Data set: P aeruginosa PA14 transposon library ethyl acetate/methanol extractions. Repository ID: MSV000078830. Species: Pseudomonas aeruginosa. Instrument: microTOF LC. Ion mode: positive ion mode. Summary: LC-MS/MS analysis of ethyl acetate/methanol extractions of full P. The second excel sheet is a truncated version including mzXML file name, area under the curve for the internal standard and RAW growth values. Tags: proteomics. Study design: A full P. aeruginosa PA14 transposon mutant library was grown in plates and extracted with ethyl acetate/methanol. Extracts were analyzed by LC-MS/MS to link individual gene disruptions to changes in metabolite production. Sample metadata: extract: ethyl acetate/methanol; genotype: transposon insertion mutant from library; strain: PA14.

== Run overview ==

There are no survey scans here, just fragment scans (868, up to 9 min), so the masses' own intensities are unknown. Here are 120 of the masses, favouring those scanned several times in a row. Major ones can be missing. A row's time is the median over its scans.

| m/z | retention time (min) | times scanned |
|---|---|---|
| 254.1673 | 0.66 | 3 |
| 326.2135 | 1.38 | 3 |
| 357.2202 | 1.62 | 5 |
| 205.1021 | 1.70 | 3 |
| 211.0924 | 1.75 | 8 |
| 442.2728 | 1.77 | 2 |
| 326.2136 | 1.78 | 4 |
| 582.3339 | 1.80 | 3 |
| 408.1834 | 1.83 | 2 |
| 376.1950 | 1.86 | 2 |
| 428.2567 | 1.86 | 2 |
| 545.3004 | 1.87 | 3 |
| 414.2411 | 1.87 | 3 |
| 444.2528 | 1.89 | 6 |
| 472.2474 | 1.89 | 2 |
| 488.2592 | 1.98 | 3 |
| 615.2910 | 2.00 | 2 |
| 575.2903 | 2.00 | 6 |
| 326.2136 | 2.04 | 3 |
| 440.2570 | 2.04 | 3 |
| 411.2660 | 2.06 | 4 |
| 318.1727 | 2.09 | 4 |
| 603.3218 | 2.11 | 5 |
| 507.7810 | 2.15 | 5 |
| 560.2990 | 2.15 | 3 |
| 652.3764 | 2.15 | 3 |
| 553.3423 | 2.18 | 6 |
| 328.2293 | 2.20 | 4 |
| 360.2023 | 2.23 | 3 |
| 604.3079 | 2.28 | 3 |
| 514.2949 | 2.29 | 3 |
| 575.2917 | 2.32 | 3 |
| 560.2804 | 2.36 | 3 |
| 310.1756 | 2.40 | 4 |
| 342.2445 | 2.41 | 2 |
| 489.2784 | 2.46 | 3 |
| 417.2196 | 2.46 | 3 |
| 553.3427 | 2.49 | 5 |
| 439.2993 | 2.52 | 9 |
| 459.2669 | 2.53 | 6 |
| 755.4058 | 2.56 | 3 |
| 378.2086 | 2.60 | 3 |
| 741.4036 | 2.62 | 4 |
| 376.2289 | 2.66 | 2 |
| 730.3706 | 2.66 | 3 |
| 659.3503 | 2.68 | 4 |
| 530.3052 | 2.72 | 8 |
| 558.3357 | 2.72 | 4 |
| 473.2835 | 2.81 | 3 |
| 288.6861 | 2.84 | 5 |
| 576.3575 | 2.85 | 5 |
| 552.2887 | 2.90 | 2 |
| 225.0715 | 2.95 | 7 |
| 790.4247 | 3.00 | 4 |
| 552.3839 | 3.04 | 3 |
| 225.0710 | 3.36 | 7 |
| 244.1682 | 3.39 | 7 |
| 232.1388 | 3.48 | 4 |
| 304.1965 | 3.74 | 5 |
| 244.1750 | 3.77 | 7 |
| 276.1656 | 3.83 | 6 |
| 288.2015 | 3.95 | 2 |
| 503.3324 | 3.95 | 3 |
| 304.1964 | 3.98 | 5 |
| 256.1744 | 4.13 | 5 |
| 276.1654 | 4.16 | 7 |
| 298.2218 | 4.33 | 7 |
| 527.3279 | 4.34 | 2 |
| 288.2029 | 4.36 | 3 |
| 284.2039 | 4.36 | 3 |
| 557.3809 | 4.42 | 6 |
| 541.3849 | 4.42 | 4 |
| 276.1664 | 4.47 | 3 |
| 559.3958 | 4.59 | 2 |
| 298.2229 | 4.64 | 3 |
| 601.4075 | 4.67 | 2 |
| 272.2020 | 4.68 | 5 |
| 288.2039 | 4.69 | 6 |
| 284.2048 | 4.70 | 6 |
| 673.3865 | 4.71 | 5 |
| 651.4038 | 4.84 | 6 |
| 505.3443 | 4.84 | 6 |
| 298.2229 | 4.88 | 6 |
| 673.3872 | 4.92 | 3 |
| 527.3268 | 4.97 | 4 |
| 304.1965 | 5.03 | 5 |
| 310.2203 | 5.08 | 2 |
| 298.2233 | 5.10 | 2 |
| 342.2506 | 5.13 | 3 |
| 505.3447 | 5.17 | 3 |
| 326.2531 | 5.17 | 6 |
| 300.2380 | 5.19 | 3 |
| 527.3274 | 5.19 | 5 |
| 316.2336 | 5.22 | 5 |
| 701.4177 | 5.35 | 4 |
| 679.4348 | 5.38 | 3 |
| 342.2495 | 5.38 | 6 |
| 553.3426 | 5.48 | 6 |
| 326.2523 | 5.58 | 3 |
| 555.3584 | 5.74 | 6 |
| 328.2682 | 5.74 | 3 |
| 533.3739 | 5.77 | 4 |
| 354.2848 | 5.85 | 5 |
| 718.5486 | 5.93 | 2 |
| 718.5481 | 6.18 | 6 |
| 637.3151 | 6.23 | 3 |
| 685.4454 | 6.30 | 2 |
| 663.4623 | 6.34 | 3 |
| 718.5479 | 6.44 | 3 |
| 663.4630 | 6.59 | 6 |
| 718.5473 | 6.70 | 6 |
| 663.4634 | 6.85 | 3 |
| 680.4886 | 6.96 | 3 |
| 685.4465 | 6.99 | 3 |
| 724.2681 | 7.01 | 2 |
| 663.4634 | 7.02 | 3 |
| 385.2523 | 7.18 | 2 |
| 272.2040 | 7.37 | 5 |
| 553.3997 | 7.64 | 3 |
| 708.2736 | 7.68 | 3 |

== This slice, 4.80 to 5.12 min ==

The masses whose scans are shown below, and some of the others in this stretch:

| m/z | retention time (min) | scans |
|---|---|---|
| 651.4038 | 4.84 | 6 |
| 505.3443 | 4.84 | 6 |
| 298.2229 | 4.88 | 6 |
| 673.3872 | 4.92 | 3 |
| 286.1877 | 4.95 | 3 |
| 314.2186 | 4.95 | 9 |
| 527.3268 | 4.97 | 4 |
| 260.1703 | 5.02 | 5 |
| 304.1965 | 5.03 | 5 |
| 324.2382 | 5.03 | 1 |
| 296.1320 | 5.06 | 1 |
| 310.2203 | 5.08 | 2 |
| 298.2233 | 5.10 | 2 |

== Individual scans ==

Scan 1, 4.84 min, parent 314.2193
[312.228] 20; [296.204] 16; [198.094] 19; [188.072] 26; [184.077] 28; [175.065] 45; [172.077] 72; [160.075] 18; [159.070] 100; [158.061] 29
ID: Reads as calcium adduct ion (CaC17H33NNa+).

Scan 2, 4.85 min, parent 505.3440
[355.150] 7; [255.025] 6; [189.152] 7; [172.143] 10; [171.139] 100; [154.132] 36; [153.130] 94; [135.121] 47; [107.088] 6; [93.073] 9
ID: Ion formula probably C26H49O9+. A better scan would help confirm this. Much of the strong signal is not assigned to this ion.

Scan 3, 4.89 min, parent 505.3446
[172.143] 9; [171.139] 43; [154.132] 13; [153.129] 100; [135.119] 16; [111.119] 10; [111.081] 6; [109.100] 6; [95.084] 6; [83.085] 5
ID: [M+H]+ of C26H48O9; probably Rha-C10-C10, CCCCCCCC(CC(=O)O)OC(=O)CC(CCCCCCC)OC1OC(C)C(O)C(O)C1O or a near isomer. Class: Fatty Acyls.
Assigned peaks:
83.085 C6H11+
95.084 C7H11+
109.100 C8H13+
111.081 C7H11O+
135.119 C10H15+
153.129 C10H17O+
171.139 C10H19O2+

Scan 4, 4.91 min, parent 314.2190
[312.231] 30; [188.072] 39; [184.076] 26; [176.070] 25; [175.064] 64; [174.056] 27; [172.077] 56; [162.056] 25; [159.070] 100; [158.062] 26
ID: Reads as calcium adduct ion (CaC17H33NNa+).

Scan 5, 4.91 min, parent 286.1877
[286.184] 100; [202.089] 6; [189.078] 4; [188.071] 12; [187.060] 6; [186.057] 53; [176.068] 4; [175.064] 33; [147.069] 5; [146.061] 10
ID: Reads as calcium adduct ion (CaC15H29NNa+).

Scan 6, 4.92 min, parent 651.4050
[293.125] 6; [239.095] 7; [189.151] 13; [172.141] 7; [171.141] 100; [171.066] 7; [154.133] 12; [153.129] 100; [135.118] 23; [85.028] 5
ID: Ion formula C32H59O13+; adduct and structure open. Much of the strong signal is not assigned to this ion.

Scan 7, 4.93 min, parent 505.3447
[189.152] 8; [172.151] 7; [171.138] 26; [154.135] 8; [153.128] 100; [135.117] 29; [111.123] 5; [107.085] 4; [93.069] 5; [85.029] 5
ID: [M+H]+ of C26H48O9; probably Rha-C10-C10, CCCCCCCC(CC(=O)O)OC(=O)CC(CCCCCCC)OC1OC(C)C(O)C(O)C1O or a near isomer. Class: Fatty Acyls.
Assigned peaks:
85.029 C4H5O2+
93.069 C7H9+
107.085 C8H11+
135.117 C10H15+
153.128 C10H17O+
171.138 C10H19O2+

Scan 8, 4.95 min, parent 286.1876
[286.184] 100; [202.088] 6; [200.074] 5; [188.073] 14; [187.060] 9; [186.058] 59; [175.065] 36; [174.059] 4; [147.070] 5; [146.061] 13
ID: Reads as calcium adduct ion (CaC15H29NNa+).

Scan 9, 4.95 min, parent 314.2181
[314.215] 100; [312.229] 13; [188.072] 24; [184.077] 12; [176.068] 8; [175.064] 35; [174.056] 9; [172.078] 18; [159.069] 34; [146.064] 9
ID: Reads as calcium adduct ion (CaC17H33NNa+).

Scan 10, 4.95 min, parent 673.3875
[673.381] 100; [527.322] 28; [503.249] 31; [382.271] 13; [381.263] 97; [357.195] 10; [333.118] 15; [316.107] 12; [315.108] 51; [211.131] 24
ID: [M+Na]+ of C32H58O13; a weak lead is Rha-Rha-C10-C10, CCCCCCCC(CC(=O)O)OC(=O)CC(CCCCCCC)OC1OC(C)C(O)C(O)C1OC1OC(C)C(O)C(O)C1O or something close to it. Class: Fatty Acyls.

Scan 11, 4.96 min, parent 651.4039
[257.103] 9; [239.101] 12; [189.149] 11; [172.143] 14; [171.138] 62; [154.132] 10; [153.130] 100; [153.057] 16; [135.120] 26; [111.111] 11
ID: Comes out with scan 10, and the two masses fit one molecule, C32H58O13, as [M+Na]+ there and [M+H]+ here. So this ion is probably C32H59O13+.

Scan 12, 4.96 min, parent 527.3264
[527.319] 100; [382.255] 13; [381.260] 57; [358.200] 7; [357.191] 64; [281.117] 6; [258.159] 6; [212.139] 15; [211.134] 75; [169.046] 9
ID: [M+Na]+ of C26H48O9; probably Rha-C10-C10, CCCCCCCC(CC(=O)O)OC(=O)CC(CCCCCCC)OC1OC(C)C(O)C(O)C1O or a near isomer. Class: Fatty Acyls.
Assigned peaks:
169.046 C6H10NaO4+
211.134 C12H19O3+
381.260 C20H38NaO5+

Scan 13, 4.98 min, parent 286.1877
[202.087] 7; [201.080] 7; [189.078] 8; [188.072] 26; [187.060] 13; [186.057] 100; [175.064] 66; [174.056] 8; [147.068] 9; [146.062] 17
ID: Reads as calcium adduct ion (CaC15H29NNa+).

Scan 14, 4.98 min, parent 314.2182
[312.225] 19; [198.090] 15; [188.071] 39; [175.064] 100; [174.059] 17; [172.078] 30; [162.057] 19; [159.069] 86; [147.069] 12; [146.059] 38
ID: Reads as magnesium adduct ion (MgC16H31N2ONa+).

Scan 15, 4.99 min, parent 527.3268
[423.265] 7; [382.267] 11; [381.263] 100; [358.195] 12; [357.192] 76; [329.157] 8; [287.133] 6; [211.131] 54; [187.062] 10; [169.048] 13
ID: [M+Na]+ of C26H48O9; probably Rha-C10-C10, CCCCCCCC(CC(=O)O)OC(=O)CC(CCCCCCC)OC1OC(C)C(O)C(O)C1O or a near isomer. Class: Fatty Acyls.
Assigned peaks:
187.062 C8H11O5+
287.133 C10H23O9+

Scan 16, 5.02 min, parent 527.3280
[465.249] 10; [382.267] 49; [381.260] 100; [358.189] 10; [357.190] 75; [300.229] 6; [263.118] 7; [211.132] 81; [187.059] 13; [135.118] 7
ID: [M+Na]+ of C26H48O9; probably Rha-C10-C10, CCCCCCCC(CC(=O)O)OC(=O)CC(CCCCCCC)OC1OC(C)C(O)C(O)C1O or a near isomer. Class: Fatty Acyls.
Assigned peaks:
135.118 C10H15+
381.260 C20H38NaO5+

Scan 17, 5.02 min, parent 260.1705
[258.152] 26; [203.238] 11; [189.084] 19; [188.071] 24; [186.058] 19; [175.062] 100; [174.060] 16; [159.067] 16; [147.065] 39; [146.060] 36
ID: Reads as calcium adduct ion (CaC15H26N+). A better scan would help confirm this.

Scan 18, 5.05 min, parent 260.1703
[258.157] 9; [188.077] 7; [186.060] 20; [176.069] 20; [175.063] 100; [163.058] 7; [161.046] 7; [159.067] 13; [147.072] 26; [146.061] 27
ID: Reads as calcium adduct ion (CaC15H26N+). A better scan would help confirm this.

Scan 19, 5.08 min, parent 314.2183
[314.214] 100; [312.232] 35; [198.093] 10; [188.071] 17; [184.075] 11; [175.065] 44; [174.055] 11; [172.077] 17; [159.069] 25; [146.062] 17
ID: Reads as magnesium adduct ion (MgC16H31N2ONa+).

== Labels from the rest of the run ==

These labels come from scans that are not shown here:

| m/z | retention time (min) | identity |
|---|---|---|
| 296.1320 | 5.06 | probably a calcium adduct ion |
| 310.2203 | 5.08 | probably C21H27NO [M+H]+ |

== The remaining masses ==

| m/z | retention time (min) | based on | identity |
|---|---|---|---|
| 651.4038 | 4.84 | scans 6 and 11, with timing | probably [M+H]+ of the molecule that gives 673.3872 (tentatively Rha-Rha-C10-C10 or an isomer) |
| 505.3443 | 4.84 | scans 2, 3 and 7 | likely Rha-C10-C10 or an isomer, C26H48O9 [M+H]+ |
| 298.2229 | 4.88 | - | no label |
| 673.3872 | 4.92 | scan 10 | tentatively Rha-Rha-C10-C10 or an isomer, C32H58O13 [M+Na]+ |
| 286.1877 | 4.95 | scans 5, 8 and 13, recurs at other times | probably a calcium adduct ion (perhaps background, or a peak's tail) |
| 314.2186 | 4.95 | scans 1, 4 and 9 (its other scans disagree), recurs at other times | probably a calcium adduct ion (perhaps background, or a peak's tail) |
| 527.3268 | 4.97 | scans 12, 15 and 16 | likely Rha-C10-C10 or an isomer, C26H48O9 [M+Na]+ |
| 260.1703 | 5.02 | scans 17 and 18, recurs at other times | probably a calcium adduct ion (perhaps background, or a peak's tail) |
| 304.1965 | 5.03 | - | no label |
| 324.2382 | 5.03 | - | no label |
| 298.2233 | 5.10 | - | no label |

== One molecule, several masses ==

- At 4.92 min, 2 masses probably come from one molecule, tentatively Rha-Rha-C10-C10 or an isomer (C32H58O13): 673.3872 [M+Na]+ and 651.4038 [M+H]+.